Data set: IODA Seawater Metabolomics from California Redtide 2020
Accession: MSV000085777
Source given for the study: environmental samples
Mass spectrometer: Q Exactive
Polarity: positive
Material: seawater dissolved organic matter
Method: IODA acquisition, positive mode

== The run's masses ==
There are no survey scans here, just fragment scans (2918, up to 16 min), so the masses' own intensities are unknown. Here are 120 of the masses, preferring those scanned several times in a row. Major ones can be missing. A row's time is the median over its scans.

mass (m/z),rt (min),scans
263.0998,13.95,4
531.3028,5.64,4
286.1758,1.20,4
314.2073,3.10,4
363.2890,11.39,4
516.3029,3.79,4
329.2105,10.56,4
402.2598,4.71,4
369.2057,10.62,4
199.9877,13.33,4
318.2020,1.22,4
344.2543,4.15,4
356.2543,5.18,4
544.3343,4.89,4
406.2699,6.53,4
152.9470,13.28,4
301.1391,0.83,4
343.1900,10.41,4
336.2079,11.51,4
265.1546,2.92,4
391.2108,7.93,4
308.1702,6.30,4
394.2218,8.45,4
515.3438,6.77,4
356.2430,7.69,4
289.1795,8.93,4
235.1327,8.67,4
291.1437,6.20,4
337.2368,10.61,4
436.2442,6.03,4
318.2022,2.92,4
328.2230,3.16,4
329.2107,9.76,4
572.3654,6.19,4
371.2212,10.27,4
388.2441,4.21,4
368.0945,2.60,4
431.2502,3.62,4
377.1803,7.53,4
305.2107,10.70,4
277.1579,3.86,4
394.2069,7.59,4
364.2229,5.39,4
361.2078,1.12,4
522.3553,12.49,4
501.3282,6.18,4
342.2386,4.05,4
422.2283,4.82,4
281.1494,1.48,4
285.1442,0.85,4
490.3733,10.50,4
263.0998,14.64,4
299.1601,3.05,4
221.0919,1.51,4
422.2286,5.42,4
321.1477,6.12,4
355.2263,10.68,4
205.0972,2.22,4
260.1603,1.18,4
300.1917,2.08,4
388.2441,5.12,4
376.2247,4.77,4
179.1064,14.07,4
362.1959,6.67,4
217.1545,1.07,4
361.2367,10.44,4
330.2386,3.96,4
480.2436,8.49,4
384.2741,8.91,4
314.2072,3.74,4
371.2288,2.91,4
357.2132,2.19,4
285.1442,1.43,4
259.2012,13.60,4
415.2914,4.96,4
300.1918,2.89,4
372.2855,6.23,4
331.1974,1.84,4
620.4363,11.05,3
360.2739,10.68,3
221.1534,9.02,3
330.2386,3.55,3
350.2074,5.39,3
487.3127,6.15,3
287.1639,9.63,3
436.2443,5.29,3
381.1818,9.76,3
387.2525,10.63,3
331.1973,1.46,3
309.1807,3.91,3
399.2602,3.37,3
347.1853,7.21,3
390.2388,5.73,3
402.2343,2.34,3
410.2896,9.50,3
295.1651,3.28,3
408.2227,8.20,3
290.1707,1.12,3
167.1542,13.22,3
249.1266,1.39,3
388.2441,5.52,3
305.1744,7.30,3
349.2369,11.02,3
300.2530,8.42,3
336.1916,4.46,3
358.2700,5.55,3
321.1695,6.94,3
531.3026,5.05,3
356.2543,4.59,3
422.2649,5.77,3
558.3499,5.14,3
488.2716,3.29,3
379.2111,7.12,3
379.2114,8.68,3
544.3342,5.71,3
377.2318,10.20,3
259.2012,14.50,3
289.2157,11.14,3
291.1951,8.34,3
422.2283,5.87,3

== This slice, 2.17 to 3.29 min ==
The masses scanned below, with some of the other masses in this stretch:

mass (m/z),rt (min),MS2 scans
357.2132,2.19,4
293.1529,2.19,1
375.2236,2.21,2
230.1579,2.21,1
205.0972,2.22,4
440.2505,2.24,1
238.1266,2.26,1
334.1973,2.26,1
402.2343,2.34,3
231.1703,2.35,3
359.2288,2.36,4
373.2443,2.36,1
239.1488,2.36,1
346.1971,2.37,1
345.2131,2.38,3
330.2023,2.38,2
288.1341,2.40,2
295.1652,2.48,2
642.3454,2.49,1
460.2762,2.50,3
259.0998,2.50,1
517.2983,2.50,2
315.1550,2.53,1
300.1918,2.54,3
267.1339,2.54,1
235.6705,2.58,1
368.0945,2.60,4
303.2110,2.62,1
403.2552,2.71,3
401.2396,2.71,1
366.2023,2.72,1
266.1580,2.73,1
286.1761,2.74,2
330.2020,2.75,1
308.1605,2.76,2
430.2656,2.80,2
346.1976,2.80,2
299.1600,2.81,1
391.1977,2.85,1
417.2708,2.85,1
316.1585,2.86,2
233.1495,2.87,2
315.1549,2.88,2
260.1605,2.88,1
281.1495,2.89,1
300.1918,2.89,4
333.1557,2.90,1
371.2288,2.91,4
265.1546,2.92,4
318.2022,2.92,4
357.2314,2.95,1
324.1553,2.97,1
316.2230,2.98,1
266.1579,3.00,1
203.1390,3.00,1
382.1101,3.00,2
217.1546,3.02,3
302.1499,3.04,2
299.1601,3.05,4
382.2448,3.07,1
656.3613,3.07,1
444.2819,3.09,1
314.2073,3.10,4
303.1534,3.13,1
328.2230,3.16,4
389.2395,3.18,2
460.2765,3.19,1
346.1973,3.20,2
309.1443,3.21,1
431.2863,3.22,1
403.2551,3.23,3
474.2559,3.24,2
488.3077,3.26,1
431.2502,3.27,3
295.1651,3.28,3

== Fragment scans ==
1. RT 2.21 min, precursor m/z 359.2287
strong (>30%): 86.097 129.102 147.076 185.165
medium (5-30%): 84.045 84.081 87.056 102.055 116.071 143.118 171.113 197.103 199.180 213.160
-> C16H31N4O5+; most likely C16H30N4O5 as [M+H]+. No structure assigned. Likely class: Polypeptides.
Peaks: m/z 84.045 C4H6NO+ | m/z 84.081 C5H10N+ | m/z 86.097 C5H12N+ | m/z 87.056 C3H7N2O+ | m/z 102.055 C4H8NO2+ | m/z 116.071 C5H10NO2+ | m/z 129.102 C6H13N2O+ | m/z 143.118 C7H15N2O+ | m/z 147.076 C5H11N2O3+ | m/z 171.113 C8H15N2O2+ | m/z 185.165 C10H21N2O+ | m/z 197.103 C8H13N4O2+ | m/z 199.180 C11H23N2O+ | m/z 213.160 C11H21N2O2+

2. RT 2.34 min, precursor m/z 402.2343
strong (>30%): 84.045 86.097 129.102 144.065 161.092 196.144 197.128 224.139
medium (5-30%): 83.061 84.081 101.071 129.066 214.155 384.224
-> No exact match. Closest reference: glutaminylleucyllysine, CC(C)CC(NC(=O)C(N)CCC(N)=O)C(=O)NC(CCCCN)C(=O)O ([M+H]+ 388.2554), shifted by +13.9793 (+O -H2). Formula C17H31N5O6, [M+H]+. The formula is firmer than the structure.
Peaks: m/z 83.061 C4H7N2+ | m/z 84.045 C4H6NO+ | m/z 84.081 C5H10N+ | m/z 86.097 C5H12N+ | m/z 101.071 C4H9N2O+ | m/z 129.066 C5H9N2O2+ | m/z 129.102 C6H13N2O+ | m/z 144.065 C6H10NO3+ | m/z 161.092 C6H13N2O3+ | m/z 196.144 C10H18N3O+ | m/z 197.128 C10H17N2O2+ | m/z 214.155 C10H20N3O2+ | m/z 224.139 C11H18N3O2+ | m/z 384.224 C17H30N5O5+ (loss of H2O)

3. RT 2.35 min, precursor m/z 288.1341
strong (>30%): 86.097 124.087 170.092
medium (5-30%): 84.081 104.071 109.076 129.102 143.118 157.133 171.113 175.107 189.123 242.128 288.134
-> Composition C15H18N3O3+; not identified further.
Peaks: m/z 84.081 C5H10N+ | m/z 86.097 C5H12N+ | m/z 104.071 C4H10NO2+ | m/z 109.076 C6H9N2+ | m/z 124.087 C6H10N3+ | m/z 129.102 C6H13N2O+ | m/z 170.092 C7H12N3O2+ | m/z 242.128 C14H16N3O+ (loss of CH2O2) | m/z 288.134 C15H18N3O3+ (precursor)

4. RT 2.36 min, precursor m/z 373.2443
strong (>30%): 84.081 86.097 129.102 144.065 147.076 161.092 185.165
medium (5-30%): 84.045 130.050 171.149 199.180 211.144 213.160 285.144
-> C17H33N4O5+; most likely C17H32N4O5 as [M+H]+. No structure assigned.
Peaks: m/z 84.045 C4H6NO+ | m/z 84.081 C5H10N+ | m/z 86.097 C5H12N+ | m/z 129.102 C6H13N2O+ | m/z 130.050 C5H8NO3+ | m/z 144.065 C6H10NO3+ | m/z 147.076 C5H11N2O3+ | m/z 161.092 C6H13N2O3+ | m/z 171.149 C9H19N2O+ | m/z 185.165 C10H21N2O+ | m/z 199.180 C11H23N2O+ | m/z 211.144 C11H19N2O2+ | m/z 213.160 C11H21N2O2+ | m/z 285.144 C13H21N2O5+ (loss of C4H12N2)

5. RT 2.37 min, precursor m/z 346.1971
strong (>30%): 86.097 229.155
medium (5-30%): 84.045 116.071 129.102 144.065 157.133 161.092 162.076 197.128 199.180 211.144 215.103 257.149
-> C15H28N3O6+; most likely C15H27N3O6 as [M+H]+. No structure assigned.
Peaks: m/z 84.045 C4H6NO+ | m/z 86.097 C5H12N+ | m/z 116.071 C5H10NO2+ | m/z 129.102 C6H13N2O+ | m/z 144.065 C6H10NO3+ | m/z 157.133 C8H17N2O+ | m/z 161.092 C6H13N2O3+ | m/z 162.076 C6H12NO4+ | m/z 197.128 C10H17N2O2+ | m/z 199.180 C11H23N2O+ | m/z 211.144 C11H19N2O2+ | m/z 215.103 C9H15N2O4+ | m/z 229.155 C11H21N2O3+ | m/z 257.149 C12H21N2O4+ (loss of C3H7NO2)

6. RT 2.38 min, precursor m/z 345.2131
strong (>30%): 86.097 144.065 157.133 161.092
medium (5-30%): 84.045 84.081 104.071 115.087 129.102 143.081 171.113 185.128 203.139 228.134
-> C15H29N4O5+; most likely C15H28N4O5 as [M+H]+. No structure assigned.
Peaks: m/z 84.045 C4H6NO+ | m/z 84.081 C5H10N+ | m/z 86.097 C5H12N+ | m/z 104.071 C4H10NO2+ | m/z 115.087 C5H11N2O+ | m/z 129.102 C6H13N2O+ | m/z 143.081 C6H11N2O2+ | m/z 144.065 C6H10NO3+ | m/z 157.133 C8H17N2O+ | m/z 161.092 C6H13N2O3+ | m/z 171.113 C8H15N2O2+ | m/z 185.128 C9H17N2O2+ | m/z 203.139 C9H19N2O3+ | m/z 228.134 C10H18N3O3+

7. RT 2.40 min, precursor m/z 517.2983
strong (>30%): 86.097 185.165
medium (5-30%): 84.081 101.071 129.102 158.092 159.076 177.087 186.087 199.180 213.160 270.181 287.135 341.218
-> C22H41N6O8+; most likely C22H40N6O8 as [M+H]+. No structure assigned. Likely class: Carboxylic acids and derivatives.
Peaks: m/z 84.081 C5H10N+ | m/z 86.097 C5H12N+ | m/z 101.071 C4H9N2O+ | m/z 129.102 C6H13N2O+ | m/z 158.092 C6H12N3O2+ | m/z 159.076 C6H11N2O3+ | m/z 177.087 C6H13N2O4+ | m/z 185.165 C10H21N2O+ | m/z 186.087 C7H12N3O3+ | m/z 199.180 C11H23N2O+ | m/z 213.160 C11H21N2O2+ | m/z 270.181 C13H24N3O3+ | m/z 287.135 C11H19N4O5+

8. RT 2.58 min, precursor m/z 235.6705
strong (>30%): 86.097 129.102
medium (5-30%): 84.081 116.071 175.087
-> Formula: undetermined. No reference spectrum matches.

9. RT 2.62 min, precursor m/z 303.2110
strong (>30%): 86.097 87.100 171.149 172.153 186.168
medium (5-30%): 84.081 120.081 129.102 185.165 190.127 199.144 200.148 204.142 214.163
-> C14H28N3O4+; most likely C14H27N3O4 as [M+H]+. No structure assigned. The selected precursor is its M+1 isotope peak.

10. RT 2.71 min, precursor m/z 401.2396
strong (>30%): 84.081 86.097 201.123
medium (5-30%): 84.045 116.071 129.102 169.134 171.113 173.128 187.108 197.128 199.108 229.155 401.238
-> Tentative composition C18H33N4O6+. Another ion of the same compound would help confirm this.
Peaks: m/z 84.045 C4H6NO+ | m/z 84.081 C5H10N+ | m/z 86.097 C5H12N+ | m/z 116.071 C5H10NO2+ | m/z 129.102 C6H13N2O+ | m/z 169.134 C9H17N2O+ | m/z 171.113 C8H15N2O2+ | m/z 173.128 C8H17N2O2+ | m/z 187.108 C8H15N2O3+ | m/z 197.128 C10H17N2O2+ | m/z 199.108 C9H15N2O3+ | m/z 201.123 C9H17N2O3+ | m/z 229.155 C11H21N2O3+ | m/z 401.238 C18H33N4O6+ (precursor)

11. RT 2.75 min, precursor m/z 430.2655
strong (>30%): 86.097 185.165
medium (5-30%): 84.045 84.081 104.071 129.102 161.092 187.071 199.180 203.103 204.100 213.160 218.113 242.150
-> C19H36N5O6+; most likely C19H35N5O6 as [M+H]+. No structure assigned.
Peaks: m/z 84.045 C4H6NO+ | m/z 84.081 C5H10N+ | m/z 86.097 C5H12N+ | m/z 104.071 C4H10NO2+ | m/z 129.102 C6H13N2O+ | m/z 161.092 C6H13N2O3+ | m/z 185.165 C10H21N2O+ | m/z 187.071 C7H11N2O4+ | m/z 199.180 C11H23N2O+ | m/z 203.103 C8H15N2O4+ | m/z 213.160 C11H21N2O2+ | m/z 218.113 C8H16N3O4+ | m/z 242.150 C11H20N3O3+

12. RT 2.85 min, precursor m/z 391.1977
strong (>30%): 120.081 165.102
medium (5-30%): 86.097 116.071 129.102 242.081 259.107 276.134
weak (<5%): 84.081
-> [M+H]+ of C19H26N4O5; a weak lead is Phe-Gln-Pro, NC(=O)CCC(NC(=O)C(N)Cc1ccccc1)C(=O)N1CCCC1C(=O)O or something close to it.
Peaks: m/z 84.081 C5H10N+ | m/z 86.097 C5H12N+ | m/z 116.071 C5H10NO2+ | m/z 120.081 C8H10N+ | m/z 129.102 C6H13N2O+ | m/z 165.102 C9H13N2O+ | m/z 242.081 C14H12NO3+ | m/z 259.107 C14H15N2O3+ | m/z 276.134 C14H18N3O3+

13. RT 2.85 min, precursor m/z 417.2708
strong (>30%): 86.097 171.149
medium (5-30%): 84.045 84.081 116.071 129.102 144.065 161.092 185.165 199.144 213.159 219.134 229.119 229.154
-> C19H37N4O6+; most likely C19H36N4O6 as [M+H]+. No structure assigned.
Peaks: m/z 84.045 C4H6NO+ | m/z 84.081 C5H10N+ | m/z 86.097 C5H12N+ | m/z 116.071 C5H10NO2+ | m/z 129.102 C6H13N2O+ | m/z 144.065 C6H10NO3+ | m/z 161.092 C6H13N2O3+ | m/z 171.149 C9H19N2O+ | m/z 185.165 C10H21N2O+ | m/z 199.144 C10H19N2O2+ | m/z 213.159 C11H21N2O2+ | m/z 219.134 C9H19N2O4+ | m/z 229.119 C10H17N2O4+ | m/z 229.154 C11H21N2O3+

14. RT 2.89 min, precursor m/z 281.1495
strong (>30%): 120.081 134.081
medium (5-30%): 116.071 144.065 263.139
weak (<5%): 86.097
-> C14H21N2O4+; most likely C14H20N2O4 as [M+H]+. No structure assigned. Likely class: Carboxylic acids and derivatives.
Peaks: m/z 86.097 C5H12N+ | m/z 116.071 C5H10NO2+ | m/z 120.081 C8H10N+ | m/z 134.081 C5H12NO3+ | m/z 144.065 C6H10NO3+ | m/z 263.139 C14H19N2O3+ (loss of H2O)
Structure candidates for C14H20N2O4 [M+H]+, most likely first: COC(=O)C(NC(=O)C(N)Cc1ccccc1)C(C)O (in silico) (0.21) | other (0.79)

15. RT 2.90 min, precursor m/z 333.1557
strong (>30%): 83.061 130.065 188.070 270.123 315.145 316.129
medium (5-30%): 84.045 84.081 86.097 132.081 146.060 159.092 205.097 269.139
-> [M+H]+ of C16H20N4O4; a weak lead is Glutaminyl-tryptophan, NC(=O)CCC(N)C(=O)NC(Cc1c[nH]c2ccccc12)C(=O)O or something close to it.
Peaks: m/z 83.061 C4H7N2+ | m/z 84.045 C4H6NO+ | m/z 84.081 C5H10N+ | m/z 86.097 C5H12N+ | m/z 130.065 C9H8N+ | m/z 132.081 C9H10N+ | m/z 146.060 C9H8NO+ | m/z 159.092 C10H11N2+ | m/z 188.070 C11H10NO2+ | m/z 205.097 C11H13N2O2+ | m/z 269.139 C15H17N4O+ (loss of CH2O2 + H2O) | m/z 270.123 C15H16N3O2+ (loss of CH5NO2) | m/z 315.145 C16H19N4O3+ (loss of H2O) | m/z 316.129 C16H18N3O4+ (loss of NH3)

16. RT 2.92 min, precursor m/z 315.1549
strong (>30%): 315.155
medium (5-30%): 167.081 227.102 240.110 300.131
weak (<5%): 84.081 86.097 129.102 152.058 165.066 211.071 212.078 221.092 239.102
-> Tentative composition C14H23N2O6+.
Peaks: m/z 84.081 C5H10N+ | m/z 86.097 C5H12N+ | m/z 129.102 C6H13N2O+ | m/z 152.058 C7H8N2O2+• | m/z 165.066 C8H9N2O2+ | m/z 167.081 C8H11N2O2+ | m/z 211.071 C9H11N2O4+ | m/z 221.092 C11H13N2O3+ | m/z 227.102 C10H15N2O4+ (loss of C4H8O2) | m/z 239.102 C11H15N2O4+ (loss of C3H8O2) | m/z 240.110 C11H16N2O4+• | m/z 300.131 C13H20N2O6+• | m/z 315.155 C14H23N2O6+ (precursor)

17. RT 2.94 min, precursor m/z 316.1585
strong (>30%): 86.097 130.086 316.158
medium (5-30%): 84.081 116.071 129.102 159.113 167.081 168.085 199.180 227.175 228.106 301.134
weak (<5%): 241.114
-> Low-mass fragments fit 159.113 C7H15N2O2+, 130.086 C6H12NO2+, 129.102 C6H13N2O+, 116.071 C5H10NO2+, 86.097 C5H12N+, 84.081 C5H10N+. Formula: undetermined. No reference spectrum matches.

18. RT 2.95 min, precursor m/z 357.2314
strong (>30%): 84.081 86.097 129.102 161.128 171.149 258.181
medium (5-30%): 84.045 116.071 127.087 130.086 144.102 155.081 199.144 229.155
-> Low-mass fragments fit 171.149 C9H19N2O+, 161.128 C7H17N2O2+, 155.081 C7H11N2O2+, 144.102 C7H14NO2+, 130.086 C6H12NO2+, 129.102 C6H13N2O+, 127.087 C6H11N2O+, 116.071 C5H10NO2+, 86.097 C5H12N+, 84.081 C5H10N+, 84.045 C4H6NO+. Formula: undetermined. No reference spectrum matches.

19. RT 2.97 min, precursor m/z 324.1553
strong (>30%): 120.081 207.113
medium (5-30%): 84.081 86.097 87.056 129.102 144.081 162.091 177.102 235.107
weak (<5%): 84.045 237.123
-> [M+H]+ of C15H21N3O5; a weak lead is Ser-Phe-Ala, CC(NC(=O)C(Cc1ccccc1)NC(=O)C(N)CO)C(=O)O or something close to it.
Peaks: m/z 84.045 C4H6NO+ | m/z 84.081 C5H10N+ | m/z 86.097 C5H12N+ | m/z 87.056 C3H7N2O+ | m/z 120.081 C8H10N+ | m/z 129.102 C6H13N2O+ | m/z 144.081 C10H10N+ | m/z 162.091 C10H12NO+ | m/z 177.102 C10H13N2O+ | m/z 207.113 C11H15N2O2+ | m/z 235.107 C12H15N2O3+ (loss of C3H7NO2) | m/z 237.123 C12H17N2O3+ (loss of C3H5NO2)
Structure candidates for C15H21N3O5 [M+H]+, most likely first: Ser-Phe-Ala, CC(NC(=O)C(Cc1ccccc1)NC(=O)C(N)CO)C(=O)O (0.38) | other (0.62)

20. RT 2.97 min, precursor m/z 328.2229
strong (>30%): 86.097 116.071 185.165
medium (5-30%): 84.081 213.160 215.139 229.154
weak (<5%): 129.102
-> C16H30N3O4+; most likely C16H29N3O4 as [M+H]+. No structure assigned.
Peaks: m/z 84.081 C5H10N+ | m/z 86.097 C5H12N+ | m/z 116.071 C5H10NO2+ | m/z 129.102 C6H13N2O+ | m/z 185.165 C10H21N2O+ | m/z 213.160 C11H21N2O2+ | m/z 215.139 C10H19N2O3+ | m/z 229.154 C11H21N2O3+ (loss of C5H9NO)
Structure candidates for C16H29N3O4 [M+H]+, most likely first: Val-Leu-Pro, CC(C)CC(NC(=O)C(N)C(C)C)C(=O)N1CCCC1C(=O)O (0.04) | Leu-Val-Pro, CC(C)CC(N)C(=O)NC(C(=O)N1CCCC1C(=O)O)C(C)C (0.04) | Val-Ile-Pro, CCC(C)C(NC(=O)C(N)C(C)C)C(=O)N1CCCC1C(=O)O (0.03) | Ile-Val-Pro, CCC(C)C(N)C(=O)NC(C(=O)N1CCCC1C(=O)O)C(C)C (0.03) | other (0.86)

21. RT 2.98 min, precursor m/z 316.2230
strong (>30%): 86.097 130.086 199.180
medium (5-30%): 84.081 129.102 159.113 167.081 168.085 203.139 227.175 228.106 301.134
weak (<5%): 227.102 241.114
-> C15H30N3O4+; most likely C15H29N3O4 as [M+H]+. No structure assigned.
Peaks: m/z 84.081 C5H10N+ | m/z 86.097 C5H12N+ | m/z 129.102 C6H13N2O+ | m/z 130.086 C6H12NO2+ | m/z 159.113 C7H15N2O2+ | m/z 167.081 C8H11N2O2+ | m/z 199.180 C11H23N2O+ | m/z 203.139 C9H19N2O3+ | m/z 227.175 C12H23N2O2+ (loss of C3H7NO2)
Structure candidates for C15H29N3O4 [M+H]+, most likely first: Leu-Leu-Ala, CC(C)CC(N)C(=O)NC(CC(C)C)C(=O)NC(C)C(=O)O (0.14) | Ile-Ala-Ile, CCC(C)C(N)C(=O)NC(C)C(=O)NC(C(=O)O)C(C)CC (0.10) | Ile-Leu-Ala, CCC(C)C(N)C(=O)NC(CC(C)C)C(=O)NC(C)C(=O)O (0.08) | Ile-Ile-Ala, CCC(C)C(N)C(=O)NC(C(=O)NC(C)C(=O)O)C(C)CC (0.07) | CCC(=O)NC(C(=O)NC(CCCCN)C(=O)O)C(C)CC (in silico) (0.03) | other (0.58)

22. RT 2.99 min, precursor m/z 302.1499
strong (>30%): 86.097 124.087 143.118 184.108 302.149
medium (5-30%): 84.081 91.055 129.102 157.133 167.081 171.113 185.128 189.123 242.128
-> Tentative composition C16H20N3O3+. This spectrum alone may not be enough to confirm it.
Peaks: m/z 84.081 C5H10N+ | m/z 86.097 C5H12N+ | m/z 91.055 C7H7+ | m/z 124.087 C6H10N3+ | m/z 129.102 C6H13N2O+ | m/z 143.118 C7H15N2O+ | m/z 167.081 C8H11N2O2+ | m/z 171.113 C8H15N2O2+ | m/z 184.108 C8H14N3O2+ | m/z 242.128 C14H16N3O+ (loss of C2H4O2) | m/z 302.149 C16H20N3O3+ (precursor)
Structure candidates for C16H19N3O3 [M+H]+, most likely first: prolyltryptophan, O=C(O)C(Cc1c[nH]c2ccccc12)NC(=O)C1CCCN1 (0.45) | other (0.55)

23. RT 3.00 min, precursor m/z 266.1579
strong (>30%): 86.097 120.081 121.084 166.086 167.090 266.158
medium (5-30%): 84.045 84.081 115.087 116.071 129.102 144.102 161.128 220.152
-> Composition C14H21N2O3+; not identified further. The selected precursor is its M+1 isotope peak.

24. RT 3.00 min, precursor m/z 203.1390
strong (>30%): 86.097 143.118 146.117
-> [M+H]+ of C9H18N2O3; a weak lead is methyl (2S)-2-[(2-aminoacetyl)amino]-4-methylpentanoate, COC(=O)C(CC(C)C)NC(=O)CN or something close to it. Likely class: Carboxylic acids and derivatives.
Peaks: m/z 86.097 C5H12N+ | m/z 143.118 C7H15N2O+ (loss of C2H4O2) | m/z 146.117 C7H16NO2+ (loss of C2H3NO)

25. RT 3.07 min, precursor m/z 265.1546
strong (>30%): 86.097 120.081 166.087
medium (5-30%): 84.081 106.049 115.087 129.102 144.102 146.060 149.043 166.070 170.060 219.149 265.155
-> C14H21N2O3+; most likely C14H20N2O3 as [M+H]+. No structure assigned.
Peaks: m/z 84.081 C5H10N+ | m/z 86.097 C5H12N+ | m/z 106.049 C3H8NO3+ | m/z 115.087 C5H11N2O+ | m/z 120.081 C8H10N+ | m/z 129.102 C6H13N2O+ | m/z 144.102 C7H14NO2+ | m/z 146.060 C9H8NO+ | m/z 166.087 C9H12NO2+ (loss of C5H9NO) | m/z 170.060 C11H8NO+ | m/z 219.149 C13H19N2O+ (loss of CH2O2) | m/z 265.155 C14H21N2O3+ (precursor)

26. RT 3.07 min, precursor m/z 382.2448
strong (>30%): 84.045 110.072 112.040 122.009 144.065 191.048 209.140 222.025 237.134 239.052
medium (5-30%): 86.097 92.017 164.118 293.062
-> Low-mass fragments fit 164.118 C9H14N3+, 144.065 C6H10NO3+, 112.040 C5H6NO2+, 110.072 C5H8N3+, 86.097 C5H12N+, 84.045 C4H6NO+. Formula: undetermined. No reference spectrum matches.

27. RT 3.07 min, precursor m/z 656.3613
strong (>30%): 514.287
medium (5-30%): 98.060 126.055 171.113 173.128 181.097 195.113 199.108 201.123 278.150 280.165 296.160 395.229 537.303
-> Low-mass fragments fit 173.128 C8H17N2O2+, 171.113 C8H15N2O2+, 126.055 C6H8NO2+, 98.060 C5H8NO+. Formula: undetermined. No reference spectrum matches.

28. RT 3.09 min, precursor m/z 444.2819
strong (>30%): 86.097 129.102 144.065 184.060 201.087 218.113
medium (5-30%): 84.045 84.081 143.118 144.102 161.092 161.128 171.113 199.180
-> Tentative composition C20H38N5O6+.
Peaks: m/z 84.045 C4H6NO+ | m/z 84.081 C5H10N+ | m/z 86.097 C5H12N+ | m/z 129.102 C6H13N2O+ | m/z 143.118 C7H15N2O+ | m/z 144.065 C6H10NO3+ | m/z 144.102 C7H14NO2+ | m/z 161.092 C6H13N2O3+ | m/z 161.128 C7H17N2O2+ | m/z 171.113 C8H15N2O2+ | m/z 184.060 C8H10NO4+ | m/z 199.180 C11H23N2O+ | m/z 201.087 C8H13N2O4+ | m/z 218.113 C8H16N3O4+

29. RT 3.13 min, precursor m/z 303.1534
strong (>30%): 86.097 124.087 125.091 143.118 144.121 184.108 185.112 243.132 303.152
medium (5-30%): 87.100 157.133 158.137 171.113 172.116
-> Precursor loses C2H4O2 to 243.132, C5H8O4 to 171.113. Low-mass fragments fit 171.113 C8H15N2O2+, 157.133 C8H17N2O+, 143.118 C7H15N2O+, 124.087 C6H10N3+, 86.097 C5H12N+. Formula: undetermined. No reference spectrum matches.

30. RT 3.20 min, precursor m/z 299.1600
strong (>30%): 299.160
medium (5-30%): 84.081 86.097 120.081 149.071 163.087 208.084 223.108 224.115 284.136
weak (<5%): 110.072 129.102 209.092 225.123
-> Tentative composition C14H23N2O5+. Another ion of the same compound would help confirm this.
Peaks: m/z 84.081 C5H10N+ | m/z 86.097 C5H12N+ | m/z 120.081 C8H10N+ | m/z 129.102 C6H13N2O+ | m/z 149.071 C8H9N2O+ | m/z 163.087 C9H11N2O+ | m/z 208.084 C10H12N2O3+• | m/z 209.092 C10H13N2O3+ (loss of C4H10O2) | m/z 223.108 C11H15N2O3+ (loss of C3H8O2) | m/z 224.115 C11H16N2O3+• | m/z 225.123 C11H17N2O3+ (loss of C3H6O2) | m/z 284.136 C13H20N2O5+• | m/z 299.160 C14H23N2O5+ (precursor)

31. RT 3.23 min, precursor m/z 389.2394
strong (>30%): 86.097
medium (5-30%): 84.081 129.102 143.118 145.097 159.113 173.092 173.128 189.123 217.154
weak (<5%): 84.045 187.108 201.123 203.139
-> C17H33N4O6+; most likely C17H32N4O6 as [M+H]+. No structure assigned.
Peaks: m/z 84.045 C4H6NO+ | m/z 84.081 C5H10N+ | m/z 86.097 C5H12N+ | m/z 129.102 C6H13N2O+ | m/z 143.118 C7H15N2O+ | m/z 145.097 C6H13N2O2+ | m/z 159.113 C7H15N2O2+ | m/z 173.092 C7H13N2O3+ | m/z 173.128 C8H17N2O2+ | m/z 187.108 C8H15N2O3+ | m/z 189.123 C8H17N2O3+ | m/z 201.123 C9H17N2O3+ | m/z 203.139 C9H19N2O3+ | m/z 217.154 C10H21N2O3+

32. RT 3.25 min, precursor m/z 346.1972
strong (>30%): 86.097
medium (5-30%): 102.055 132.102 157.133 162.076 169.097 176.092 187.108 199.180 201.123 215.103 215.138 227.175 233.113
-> C15H28N3O6+; most likely C15H27N3O6 as [M+H]+. No structure assigned. A better scan would help confirm this.
Peaks: m/z 86.097 C5H12N+ | m/z 102.055 C4H8NO2+ | m/z 132.102 C6H14NO2+ | m/z 157.133 C8H17N2O+ | m/z 162.076 C6H12NO4+ | m/z 169.097 C8H13N2O2+ | m/z 176.092 C7H14NO4+ | m/z 187.108 C8H15N2O3+ | m/z 199.180 C11H23N2O+ | m/z 201.123 C9H17N2O3+ | m/z 215.103 C9H15N2O4+ | m/z 215.138 C10H19N2O3+ | m/z 227.175 C12H23N2O2+ | m/z 233.113 C9H17N2O5+

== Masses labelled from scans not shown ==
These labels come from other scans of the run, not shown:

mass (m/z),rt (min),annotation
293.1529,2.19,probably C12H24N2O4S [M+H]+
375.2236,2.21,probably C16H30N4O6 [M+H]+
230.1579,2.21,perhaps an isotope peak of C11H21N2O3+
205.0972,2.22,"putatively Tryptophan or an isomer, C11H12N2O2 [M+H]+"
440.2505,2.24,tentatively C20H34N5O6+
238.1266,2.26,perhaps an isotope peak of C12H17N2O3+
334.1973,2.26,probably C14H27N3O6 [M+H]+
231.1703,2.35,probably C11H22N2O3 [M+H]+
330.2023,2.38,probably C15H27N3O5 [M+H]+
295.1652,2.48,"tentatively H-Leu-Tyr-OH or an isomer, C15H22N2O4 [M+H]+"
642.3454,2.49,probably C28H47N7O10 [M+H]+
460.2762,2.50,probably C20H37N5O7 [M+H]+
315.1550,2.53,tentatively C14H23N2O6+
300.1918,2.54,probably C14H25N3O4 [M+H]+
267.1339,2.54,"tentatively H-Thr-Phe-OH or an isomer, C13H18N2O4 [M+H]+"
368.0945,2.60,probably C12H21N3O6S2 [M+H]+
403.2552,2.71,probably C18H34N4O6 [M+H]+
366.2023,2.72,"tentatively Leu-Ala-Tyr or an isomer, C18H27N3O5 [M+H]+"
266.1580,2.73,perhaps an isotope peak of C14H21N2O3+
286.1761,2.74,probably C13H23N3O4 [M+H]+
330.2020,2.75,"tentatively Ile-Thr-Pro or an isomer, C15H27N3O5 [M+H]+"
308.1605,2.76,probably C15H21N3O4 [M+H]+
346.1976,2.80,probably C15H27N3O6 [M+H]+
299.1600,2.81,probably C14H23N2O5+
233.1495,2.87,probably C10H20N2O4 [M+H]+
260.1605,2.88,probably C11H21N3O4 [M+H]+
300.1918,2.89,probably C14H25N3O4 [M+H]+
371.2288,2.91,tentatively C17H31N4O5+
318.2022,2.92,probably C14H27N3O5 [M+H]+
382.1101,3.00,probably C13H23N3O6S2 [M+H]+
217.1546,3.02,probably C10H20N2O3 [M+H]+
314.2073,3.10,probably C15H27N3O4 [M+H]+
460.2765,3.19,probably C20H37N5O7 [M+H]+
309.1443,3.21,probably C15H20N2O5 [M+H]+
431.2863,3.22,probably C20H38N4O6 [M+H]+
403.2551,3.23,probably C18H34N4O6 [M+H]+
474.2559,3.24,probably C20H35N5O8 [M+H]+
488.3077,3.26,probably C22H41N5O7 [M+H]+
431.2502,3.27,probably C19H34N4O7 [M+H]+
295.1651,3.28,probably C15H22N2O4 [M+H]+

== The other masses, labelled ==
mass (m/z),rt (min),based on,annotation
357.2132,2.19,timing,probably [M+H-H2O]+ of the molecule that gives 375.2236 (C16H30N4O6)
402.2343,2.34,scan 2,probably C17H31N5O6 [M+H]+
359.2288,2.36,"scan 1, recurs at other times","probably C16H30N4O5 [M+H]+ (perhaps background, or a peak's tail)"
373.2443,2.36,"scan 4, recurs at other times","probably C17H32N4O5 [M+H]+ (perhaps background, or a peak's tail)"
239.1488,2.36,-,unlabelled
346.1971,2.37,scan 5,probably C15H27N3O6 [M+H]+
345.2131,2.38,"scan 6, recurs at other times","probably C15H28N4O5 [M+H]+ (perhaps background, or a peak's tail)"
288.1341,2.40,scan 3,C15H18N3O3+
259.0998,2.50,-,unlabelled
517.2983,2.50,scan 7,probably C22H40N6O8 [M+H]+
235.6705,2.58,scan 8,unlabelled
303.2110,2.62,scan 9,perhaps an isotope peak of C14H28N3O4+
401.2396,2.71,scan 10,tentatively C18H33N4O6+
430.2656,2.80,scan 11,probably C19H35N5O6 [M+H]+
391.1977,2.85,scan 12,"tentatively Phe-Gln-Pro or an isomer, C19H26N4O5 [M+H]+"
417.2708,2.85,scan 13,probably C19H36N4O6 [M+H]+
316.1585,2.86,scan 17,unlabelled
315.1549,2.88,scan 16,tentatively C14H23N2O6+
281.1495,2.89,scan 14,probably C14H20N2O4 [M+H]+
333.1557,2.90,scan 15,"tentatively Glutaminyl-tryptophan or an isomer, C16H20N4O4 [M+H]+"
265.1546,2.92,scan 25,probably C14H20N2O3 [M+H]+
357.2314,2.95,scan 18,unlabelled
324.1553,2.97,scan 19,"tentatively Ser-Phe-Ala or an isomer, C15H21N3O5 [M+H]+"
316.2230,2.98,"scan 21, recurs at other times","probably C15H29N3O4 [M+H]+ (perhaps background, or a peak's tail)"
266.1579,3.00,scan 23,perhaps an isotope peak of C14H21N2O3+
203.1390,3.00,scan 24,"tentatively methyl (2S)-2-[(2-aminoacetyl)amino]-4-methylpentanoate or an isomer, C9H18N2O3 [M+H]+"
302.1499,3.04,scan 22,tentatively C16H20N3O3+
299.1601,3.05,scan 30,tentatively C14H23N2O5+
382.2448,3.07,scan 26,unlabelled
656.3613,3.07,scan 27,unlabelled
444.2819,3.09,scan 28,tentatively C20H38N5O6+
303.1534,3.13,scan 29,unlabelled
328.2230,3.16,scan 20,probably C16H29N3O4 [M+H]+
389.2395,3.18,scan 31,probably C17H32N4O6 [M+H]+
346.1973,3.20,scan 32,probably C15H27N3O6 [M+H]+

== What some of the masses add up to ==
- At 2.21 min, 2 masses probably come from one molecule, C16H30N4O6: 375.2236 [M+H]+ and 357.2132 [M+H-H2O]+.